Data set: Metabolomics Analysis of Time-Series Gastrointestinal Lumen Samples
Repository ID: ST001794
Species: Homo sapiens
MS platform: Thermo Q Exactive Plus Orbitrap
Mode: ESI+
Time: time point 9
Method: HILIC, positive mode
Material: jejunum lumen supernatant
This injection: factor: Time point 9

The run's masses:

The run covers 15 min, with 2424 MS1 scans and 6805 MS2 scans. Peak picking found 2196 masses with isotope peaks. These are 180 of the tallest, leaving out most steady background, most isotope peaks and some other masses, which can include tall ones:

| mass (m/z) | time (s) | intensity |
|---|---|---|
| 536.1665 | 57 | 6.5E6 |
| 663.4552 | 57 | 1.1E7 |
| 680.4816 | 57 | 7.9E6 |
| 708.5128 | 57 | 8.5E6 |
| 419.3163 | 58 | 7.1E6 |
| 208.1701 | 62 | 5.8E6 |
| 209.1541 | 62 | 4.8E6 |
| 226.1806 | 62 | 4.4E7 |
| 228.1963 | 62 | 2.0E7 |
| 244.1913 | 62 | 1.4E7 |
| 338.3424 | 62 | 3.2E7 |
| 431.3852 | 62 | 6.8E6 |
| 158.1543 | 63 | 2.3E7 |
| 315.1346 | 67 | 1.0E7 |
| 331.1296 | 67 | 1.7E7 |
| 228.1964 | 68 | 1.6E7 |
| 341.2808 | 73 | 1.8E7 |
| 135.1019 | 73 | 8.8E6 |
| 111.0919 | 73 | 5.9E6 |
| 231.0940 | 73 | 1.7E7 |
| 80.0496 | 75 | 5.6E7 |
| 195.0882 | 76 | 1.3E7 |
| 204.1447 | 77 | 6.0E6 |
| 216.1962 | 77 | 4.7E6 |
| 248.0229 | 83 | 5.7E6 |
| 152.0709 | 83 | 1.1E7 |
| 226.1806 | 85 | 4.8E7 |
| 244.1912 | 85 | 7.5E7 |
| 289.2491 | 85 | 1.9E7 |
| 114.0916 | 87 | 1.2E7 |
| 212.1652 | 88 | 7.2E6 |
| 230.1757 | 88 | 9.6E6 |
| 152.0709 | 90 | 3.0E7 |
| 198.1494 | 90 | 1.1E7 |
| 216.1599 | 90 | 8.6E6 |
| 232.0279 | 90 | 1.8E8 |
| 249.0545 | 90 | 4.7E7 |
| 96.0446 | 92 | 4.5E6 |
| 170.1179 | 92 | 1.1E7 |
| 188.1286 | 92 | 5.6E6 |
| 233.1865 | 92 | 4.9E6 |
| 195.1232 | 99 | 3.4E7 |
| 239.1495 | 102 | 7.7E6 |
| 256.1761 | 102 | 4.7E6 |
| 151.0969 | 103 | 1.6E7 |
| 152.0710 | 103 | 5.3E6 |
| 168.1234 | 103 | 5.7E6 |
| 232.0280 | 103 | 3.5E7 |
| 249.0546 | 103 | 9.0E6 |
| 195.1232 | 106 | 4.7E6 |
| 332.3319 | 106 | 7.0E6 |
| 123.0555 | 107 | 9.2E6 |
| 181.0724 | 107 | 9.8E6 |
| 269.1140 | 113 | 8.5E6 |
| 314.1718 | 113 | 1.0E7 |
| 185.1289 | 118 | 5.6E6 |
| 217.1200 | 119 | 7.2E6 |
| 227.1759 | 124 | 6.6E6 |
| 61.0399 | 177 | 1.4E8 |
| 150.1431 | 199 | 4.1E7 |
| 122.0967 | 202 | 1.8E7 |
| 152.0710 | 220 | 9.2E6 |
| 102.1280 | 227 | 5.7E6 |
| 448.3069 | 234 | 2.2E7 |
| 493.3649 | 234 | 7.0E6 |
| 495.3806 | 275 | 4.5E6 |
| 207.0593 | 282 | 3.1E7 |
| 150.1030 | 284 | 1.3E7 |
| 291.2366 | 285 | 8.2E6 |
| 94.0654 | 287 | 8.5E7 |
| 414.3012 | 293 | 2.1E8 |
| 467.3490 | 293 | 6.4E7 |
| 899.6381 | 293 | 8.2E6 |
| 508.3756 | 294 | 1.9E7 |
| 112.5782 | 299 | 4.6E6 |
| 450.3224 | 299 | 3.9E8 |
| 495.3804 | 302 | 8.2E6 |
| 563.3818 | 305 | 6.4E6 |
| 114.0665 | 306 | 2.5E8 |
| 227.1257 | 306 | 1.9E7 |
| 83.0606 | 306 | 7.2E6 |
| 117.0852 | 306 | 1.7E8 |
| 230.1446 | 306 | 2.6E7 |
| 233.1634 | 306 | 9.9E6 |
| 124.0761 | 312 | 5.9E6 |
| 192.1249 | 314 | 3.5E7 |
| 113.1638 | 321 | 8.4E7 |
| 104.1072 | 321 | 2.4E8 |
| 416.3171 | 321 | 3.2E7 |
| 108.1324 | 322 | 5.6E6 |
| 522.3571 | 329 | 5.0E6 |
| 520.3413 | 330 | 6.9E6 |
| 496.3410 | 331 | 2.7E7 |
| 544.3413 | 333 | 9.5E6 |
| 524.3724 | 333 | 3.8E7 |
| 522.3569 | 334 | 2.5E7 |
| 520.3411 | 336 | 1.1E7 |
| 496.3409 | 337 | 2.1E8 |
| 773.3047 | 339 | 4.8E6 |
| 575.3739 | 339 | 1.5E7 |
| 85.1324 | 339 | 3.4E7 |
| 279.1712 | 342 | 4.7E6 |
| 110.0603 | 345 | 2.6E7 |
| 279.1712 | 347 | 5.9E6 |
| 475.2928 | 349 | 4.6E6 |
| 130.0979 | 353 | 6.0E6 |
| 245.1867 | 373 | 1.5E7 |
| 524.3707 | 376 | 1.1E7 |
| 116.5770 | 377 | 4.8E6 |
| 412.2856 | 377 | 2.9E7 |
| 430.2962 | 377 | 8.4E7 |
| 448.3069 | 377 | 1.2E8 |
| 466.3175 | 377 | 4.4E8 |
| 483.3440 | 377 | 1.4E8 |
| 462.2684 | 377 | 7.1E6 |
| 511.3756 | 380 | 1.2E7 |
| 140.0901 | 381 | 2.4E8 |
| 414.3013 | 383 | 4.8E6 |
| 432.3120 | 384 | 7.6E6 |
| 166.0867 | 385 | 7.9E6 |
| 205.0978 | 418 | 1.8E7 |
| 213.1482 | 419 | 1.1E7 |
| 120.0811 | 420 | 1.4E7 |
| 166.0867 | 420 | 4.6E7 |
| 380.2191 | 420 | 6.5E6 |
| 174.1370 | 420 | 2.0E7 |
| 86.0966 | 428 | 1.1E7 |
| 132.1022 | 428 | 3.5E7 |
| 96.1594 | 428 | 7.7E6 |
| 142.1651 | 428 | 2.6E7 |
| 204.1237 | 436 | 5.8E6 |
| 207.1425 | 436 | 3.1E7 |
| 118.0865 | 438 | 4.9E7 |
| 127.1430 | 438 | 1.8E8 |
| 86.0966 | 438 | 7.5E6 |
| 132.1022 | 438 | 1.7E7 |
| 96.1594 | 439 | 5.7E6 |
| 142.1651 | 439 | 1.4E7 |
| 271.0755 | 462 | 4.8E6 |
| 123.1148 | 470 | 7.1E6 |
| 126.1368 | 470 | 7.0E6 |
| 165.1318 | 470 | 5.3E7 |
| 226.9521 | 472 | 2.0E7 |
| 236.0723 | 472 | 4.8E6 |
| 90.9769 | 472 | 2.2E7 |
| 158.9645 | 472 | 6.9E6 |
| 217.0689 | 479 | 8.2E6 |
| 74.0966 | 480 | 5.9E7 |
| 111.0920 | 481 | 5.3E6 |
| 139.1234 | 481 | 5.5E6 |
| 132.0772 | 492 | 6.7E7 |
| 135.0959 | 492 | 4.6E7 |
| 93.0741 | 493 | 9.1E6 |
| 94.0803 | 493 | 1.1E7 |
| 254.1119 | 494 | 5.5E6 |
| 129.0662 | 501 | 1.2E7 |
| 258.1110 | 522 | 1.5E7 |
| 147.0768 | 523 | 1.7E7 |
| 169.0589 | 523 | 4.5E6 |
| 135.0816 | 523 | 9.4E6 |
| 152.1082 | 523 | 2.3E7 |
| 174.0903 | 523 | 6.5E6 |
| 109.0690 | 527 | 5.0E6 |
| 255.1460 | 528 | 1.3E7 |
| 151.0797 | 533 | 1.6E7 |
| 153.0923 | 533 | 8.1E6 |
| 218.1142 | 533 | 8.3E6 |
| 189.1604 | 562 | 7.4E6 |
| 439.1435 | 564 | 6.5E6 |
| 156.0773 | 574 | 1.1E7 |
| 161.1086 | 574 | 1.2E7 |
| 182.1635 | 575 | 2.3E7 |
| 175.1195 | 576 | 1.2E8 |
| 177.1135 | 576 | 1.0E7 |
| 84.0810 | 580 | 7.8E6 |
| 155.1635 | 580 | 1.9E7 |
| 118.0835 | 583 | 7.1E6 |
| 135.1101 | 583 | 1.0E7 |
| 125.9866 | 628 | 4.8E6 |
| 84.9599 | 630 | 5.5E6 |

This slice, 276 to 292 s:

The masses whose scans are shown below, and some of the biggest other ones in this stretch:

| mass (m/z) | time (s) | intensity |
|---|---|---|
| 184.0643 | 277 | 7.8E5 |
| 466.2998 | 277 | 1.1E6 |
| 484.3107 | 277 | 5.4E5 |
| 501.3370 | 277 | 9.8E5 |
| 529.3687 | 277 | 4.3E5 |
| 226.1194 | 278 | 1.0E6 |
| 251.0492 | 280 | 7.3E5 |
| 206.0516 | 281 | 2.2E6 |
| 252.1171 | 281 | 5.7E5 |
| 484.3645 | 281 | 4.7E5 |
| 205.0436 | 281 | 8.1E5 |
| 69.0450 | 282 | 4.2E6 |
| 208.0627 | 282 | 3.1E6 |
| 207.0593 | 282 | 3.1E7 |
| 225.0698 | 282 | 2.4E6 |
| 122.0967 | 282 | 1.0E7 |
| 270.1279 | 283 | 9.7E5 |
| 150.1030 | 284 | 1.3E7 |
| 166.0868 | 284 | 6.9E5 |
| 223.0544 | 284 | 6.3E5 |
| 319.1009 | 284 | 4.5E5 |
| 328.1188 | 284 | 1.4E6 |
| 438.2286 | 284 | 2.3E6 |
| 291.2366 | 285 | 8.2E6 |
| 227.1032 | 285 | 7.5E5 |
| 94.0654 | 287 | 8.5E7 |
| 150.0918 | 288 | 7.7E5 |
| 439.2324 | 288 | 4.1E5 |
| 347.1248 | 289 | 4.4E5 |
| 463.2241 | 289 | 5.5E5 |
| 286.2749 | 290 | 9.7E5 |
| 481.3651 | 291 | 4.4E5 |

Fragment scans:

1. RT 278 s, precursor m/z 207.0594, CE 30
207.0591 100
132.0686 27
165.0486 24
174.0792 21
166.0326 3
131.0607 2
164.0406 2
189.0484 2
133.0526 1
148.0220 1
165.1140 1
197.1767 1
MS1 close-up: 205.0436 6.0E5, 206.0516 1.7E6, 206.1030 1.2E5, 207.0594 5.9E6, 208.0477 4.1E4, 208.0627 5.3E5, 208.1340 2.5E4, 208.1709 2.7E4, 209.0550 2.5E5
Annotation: Composition C10H11N2OS+; not identified further. Confidence 1.00. Likely class: Indoles and derivatives.
Peak assignments: m/z 131.0607 C8H7N2+ | m/z 132.0686 C8H8N2+• | m/z 148.0220 C8H6NS+ | m/z 165.0486 C8H9N2S+ | m/z 166.0326 C8H8NOS+ | m/z 174.0792 C10H10N2O+• | m/z 189.0484 C10H9N2S+ | m/z 207.0591 C10H11N2OS+ (precursor)

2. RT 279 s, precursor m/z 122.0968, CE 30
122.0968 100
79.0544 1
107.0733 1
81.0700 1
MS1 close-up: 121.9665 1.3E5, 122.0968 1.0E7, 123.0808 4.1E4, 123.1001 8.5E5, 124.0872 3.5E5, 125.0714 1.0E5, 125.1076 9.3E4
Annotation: Composition C8H12N+; not identified further. Confidence 1.00.
Peak assignments: m/z 79.0544 C6H7+ | m/z 81.0700 C6H9+ | m/z 107.0733 C7H9N+• | m/z 122.0968 C8H12N+ (precursor)

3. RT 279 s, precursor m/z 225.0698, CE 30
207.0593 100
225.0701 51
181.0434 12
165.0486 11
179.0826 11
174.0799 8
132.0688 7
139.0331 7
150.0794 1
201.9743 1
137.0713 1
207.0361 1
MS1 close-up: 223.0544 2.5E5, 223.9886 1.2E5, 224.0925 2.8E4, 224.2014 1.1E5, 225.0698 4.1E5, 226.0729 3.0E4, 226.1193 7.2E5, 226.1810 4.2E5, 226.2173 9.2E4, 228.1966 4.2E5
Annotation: C10H13N2O2S+; most likely C10H12N2O2S as [M+H]+. No structure assigned. Confidence 0.72. Likely class: Benzothiazines.
Peak assignments: m/z 139.0331 C6H7N2S+ | m/z 165.0486 C8H9N2S+ | m/z 179.0826 C9H11N2O2+ | m/z 181.0434 C8H9N2OS+ | m/z 207.0593 C10H11N2OS+ | m/z 225.0701 C10H13N2O2S+ (precursor)

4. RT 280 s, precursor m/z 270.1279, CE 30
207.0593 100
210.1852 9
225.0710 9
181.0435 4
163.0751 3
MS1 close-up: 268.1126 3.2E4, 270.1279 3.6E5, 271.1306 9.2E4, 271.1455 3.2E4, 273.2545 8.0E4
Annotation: Tentative formulas, best first: C12H20N3O2S+, score 0.29.

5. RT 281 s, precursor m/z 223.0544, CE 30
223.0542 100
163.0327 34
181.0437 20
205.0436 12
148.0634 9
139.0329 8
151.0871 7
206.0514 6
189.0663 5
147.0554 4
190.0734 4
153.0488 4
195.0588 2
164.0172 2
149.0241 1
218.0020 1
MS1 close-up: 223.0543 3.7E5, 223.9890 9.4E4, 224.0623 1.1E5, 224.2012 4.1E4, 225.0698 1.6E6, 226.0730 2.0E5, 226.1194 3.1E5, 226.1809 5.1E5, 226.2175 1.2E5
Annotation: C10H11N2O2S+; most likely C10H10N2O2S as [M+H]+. No structure assigned. Confidence 0.92.
Structure candidates for C10H10N2O2S [M+H]+, most likely first: N-(3-oxo-4H-1,4-benzothiazin-6-yl)acetamide, CC(=O)Nc1ccc2c(c1)NC(=O)CS2, p=17% | CC(=O)Nc1ccc2c(c1)SCC(=O)N2 (in silico), p=8% | other, p=75%
Peak assignments: m/z 139.0329 C6H7N2S+ | m/z 147.0554 C8H7N2O+ | m/z 148.0634 C8H8N2O+• | m/z 151.0871 C8H11N2O+ | m/z 153.0488 C7H9N2S+ | m/z 163.0327 C8H7N2S+ | m/z 164.0172 C8H6NOS+ | m/z 181.0437 C8H9N2OS+ | m/z 189.0663 C10H9N2O2+ | m/z 190.0734 C10H10N2O2+• | m/z 195.0588 C9H11N2OS+ | m/z 205.0436 C10H9N2OS+ | m/z 206.0514 C10H10N2OS+• | m/z 223.0542 C10H11N2O2S+ (precursor)

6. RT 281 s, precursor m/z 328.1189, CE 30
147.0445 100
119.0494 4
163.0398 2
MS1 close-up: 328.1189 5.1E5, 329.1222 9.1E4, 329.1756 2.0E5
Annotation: Composition C18H18NO5+; not identified further. Confidence 0.99.
Peak assignments: m/z 147.0445 C9H7O2+

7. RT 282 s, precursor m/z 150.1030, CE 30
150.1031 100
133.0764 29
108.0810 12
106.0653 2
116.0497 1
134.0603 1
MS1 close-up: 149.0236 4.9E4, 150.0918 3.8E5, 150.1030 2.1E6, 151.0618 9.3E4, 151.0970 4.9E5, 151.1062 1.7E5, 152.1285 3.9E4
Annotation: C8H12N3+; most likely C8H11N3 as [M+H]+. No structure assigned. Confidence 0.99. Likely class: Benzene and substituted derivatives.
Structure candidates for C8H11N3 [M+H]+, most likely first: 2-(2-methylphenyl)guanidine, Cc1ccccc1N=C(N)N, p=21% | other, p=79%
Peak assignments: m/z 106.0653 C7H8N+ | m/z 108.0810 C7H10N+ | m/z 133.0764 C8H9N2+ | m/z 150.1031 C8H12N3+ (precursor)

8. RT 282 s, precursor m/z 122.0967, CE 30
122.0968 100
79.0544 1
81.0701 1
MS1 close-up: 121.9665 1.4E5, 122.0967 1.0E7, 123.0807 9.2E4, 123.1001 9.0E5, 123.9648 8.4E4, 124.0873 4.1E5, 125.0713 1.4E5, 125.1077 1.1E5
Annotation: Composition C8H12N+; not identified further. A better scan would help confirm this. Confidence 0.98.
Peak assignments: m/z 79.0544 C6H7+ | m/z 81.0701 C6H9+ | m/z 122.0968 C8H12N+ (precursor)

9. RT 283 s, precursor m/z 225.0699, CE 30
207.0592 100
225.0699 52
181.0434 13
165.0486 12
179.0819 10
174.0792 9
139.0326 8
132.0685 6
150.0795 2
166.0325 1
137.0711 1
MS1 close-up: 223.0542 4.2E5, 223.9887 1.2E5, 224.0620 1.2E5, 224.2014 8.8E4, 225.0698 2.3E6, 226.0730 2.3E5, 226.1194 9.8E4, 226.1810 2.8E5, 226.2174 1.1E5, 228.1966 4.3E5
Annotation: C10H13N2O2S+; most likely C10H12N2O2S as [M+H]+. No structure assigned. Confidence 0.72. Likely class: Benzothiazines.
Peak assignments: m/z 139.0326 C6H7N2S+ | m/z 165.0486 C8H9N2S+ | m/z 179.0819 C9H11N2O2+ | m/z 181.0434 C8H9N2OS+ | m/z 207.0592 C10H11N2OS+ | m/z 225.0699 C10H13N2O2S+ (precursor)

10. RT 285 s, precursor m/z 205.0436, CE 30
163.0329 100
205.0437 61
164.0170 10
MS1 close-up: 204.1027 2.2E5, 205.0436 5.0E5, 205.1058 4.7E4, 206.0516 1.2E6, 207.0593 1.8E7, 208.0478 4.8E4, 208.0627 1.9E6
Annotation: Elutes with scan 5, and together they fit one molecule, C10H10N2O2S, as [M+H]+ there and [M+H-H2O]+ here. The ion is then C10H9N2OS+.
Peak assignments: m/z 163.0329 C8H7N2S+ | m/z 164.0170 C8H6NOS+ | m/z 205.0437 C10H9N2OS+ (precursor)

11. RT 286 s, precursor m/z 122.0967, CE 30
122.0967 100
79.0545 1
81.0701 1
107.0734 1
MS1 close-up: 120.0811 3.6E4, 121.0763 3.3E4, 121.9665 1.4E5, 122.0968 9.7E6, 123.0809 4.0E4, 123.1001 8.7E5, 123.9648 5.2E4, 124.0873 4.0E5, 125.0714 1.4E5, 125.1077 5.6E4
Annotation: Composition C8H12N+; not identified further. Confidence 1.00.
Peak assignments: m/z 79.0545 C6H7+ | m/z 81.0701 C6H9+ | m/z 107.0734 C7H9N+• | m/z 122.0967 C8H12N+ (precursor)

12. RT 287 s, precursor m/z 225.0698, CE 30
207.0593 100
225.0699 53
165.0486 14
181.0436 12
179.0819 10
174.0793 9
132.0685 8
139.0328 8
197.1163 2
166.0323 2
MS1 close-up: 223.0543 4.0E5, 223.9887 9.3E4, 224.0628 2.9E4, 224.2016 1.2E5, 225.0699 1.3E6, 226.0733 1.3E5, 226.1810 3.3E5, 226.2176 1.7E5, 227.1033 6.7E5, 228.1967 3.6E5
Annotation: C10H13N2O2S+; most likely C10H12N2O2S as [M+H]+. No structure assigned. Confidence 0.72. Likely class: Benzothiazines.
Peak assignments: m/z 139.0328 C6H7N2S+ | m/z 165.0486 C8H9N2S+ | m/z 179.0819 C9H11N2O2+ | m/z 181.0436 C8H9N2OS+ | m/z 207.0593 C10H11N2OS+ | m/z 225.0699 C10H13N2O2S+ (precursor)

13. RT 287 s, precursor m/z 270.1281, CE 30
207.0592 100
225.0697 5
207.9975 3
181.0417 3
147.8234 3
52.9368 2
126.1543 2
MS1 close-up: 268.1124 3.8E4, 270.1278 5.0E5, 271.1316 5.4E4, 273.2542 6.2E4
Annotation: Tentative formulas, best first: C12H20N3O2S+, score 0.55. The first would be C12H19N3O2S as [M+H]+. Assuming C12H20N3O2S+: fragment formulas: 225.0697 C10H13N2O2S+, 207.0592 C10H11N2OS+.

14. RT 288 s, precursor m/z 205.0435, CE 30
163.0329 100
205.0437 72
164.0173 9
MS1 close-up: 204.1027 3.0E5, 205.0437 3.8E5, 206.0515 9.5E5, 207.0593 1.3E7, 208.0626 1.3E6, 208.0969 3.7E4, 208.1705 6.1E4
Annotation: Comes out with scan 5, and the two masses fit one molecule, C10H10N2O2S, as [M+H]+ there and [M+H-H2O]+ here. That would make the ion C10H9N2OS+.
Peak assignments: m/z 163.0329 C8H7N2S+ | m/z 164.0173 C8H6NOS+ | m/z 205.0437 C10H9N2OS+ (precursor)

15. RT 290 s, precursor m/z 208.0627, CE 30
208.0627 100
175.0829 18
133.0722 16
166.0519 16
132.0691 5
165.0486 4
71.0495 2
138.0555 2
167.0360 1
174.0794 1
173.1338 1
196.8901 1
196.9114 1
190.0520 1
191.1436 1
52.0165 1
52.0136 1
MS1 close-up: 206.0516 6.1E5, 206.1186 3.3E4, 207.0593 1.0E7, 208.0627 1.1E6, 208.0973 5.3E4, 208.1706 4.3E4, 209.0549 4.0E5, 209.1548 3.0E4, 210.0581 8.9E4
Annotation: Composition C10H11N2OS+; not identified further. What was isolated is the M+1 isotope of that ion.

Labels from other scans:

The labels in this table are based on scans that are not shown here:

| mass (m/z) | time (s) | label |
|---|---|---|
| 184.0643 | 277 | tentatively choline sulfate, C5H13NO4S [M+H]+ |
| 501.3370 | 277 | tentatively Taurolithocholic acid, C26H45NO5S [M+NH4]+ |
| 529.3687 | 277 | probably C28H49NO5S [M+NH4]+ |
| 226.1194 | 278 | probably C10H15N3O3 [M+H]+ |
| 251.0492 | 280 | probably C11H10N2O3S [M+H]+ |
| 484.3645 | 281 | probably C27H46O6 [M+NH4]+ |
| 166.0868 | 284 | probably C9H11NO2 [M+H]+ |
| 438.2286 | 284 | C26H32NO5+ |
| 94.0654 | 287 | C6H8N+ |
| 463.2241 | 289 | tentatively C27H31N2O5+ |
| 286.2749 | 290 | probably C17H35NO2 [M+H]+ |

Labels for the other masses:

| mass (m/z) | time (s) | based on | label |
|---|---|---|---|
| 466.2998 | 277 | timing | probably [M+H-H2O]+ of the molecule that gives 501.3370 (tentatively Taurolithocholic acid) |
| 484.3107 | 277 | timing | probably [M+H]+ of the molecule that gives 501.3370 (tentatively Taurolithocholic acid) |
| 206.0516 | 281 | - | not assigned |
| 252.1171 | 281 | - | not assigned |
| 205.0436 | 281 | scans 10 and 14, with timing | probably [M+H-H2O]+ of the molecule that gives 223.0544 (C10H10N2O2S) |
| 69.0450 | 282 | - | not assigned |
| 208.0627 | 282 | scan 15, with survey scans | probably an isotope peak of 207.0593 |
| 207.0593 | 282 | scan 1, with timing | probably [M+H-H2O]+ of the molecule that gives 225.0698 (C10H12N2O2S) |
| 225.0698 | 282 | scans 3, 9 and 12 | probably C10H12N2O2S [M+H]+ |
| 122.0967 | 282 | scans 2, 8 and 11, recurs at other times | C8H12N+ (perhaps background, or a peak's tail) |
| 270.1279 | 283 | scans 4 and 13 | not assigned |
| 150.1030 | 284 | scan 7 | probably C8H11N3 [M+H]+ |
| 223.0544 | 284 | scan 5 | probably C10H10N2O2S [M+H]+ |
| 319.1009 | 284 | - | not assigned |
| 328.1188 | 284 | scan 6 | C18H18NO5+ |
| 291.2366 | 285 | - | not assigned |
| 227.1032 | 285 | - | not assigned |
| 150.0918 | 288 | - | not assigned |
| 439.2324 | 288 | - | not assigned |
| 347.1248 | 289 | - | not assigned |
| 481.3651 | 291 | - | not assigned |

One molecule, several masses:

- At 277 s, 3 masses probably come from one molecule, tentatively Taurolithocholic acid (C26H45NO5S): 501.3370 [M+NH4]+, 484.3107 [M+H]+ and 466.2998 [M+H-H2O]+.
- At 282 s, 2 masses probably come from one molecule, C10H12N2O2S: 225.0698 [M+H]+ and 207.0593 [M+H-H2O]+.
- At 284 s, 2 masses probably come from one molecule, C10H10N2O2S: 223.0544 [M+H]+ and 205.0436 [M+H-H2O]+.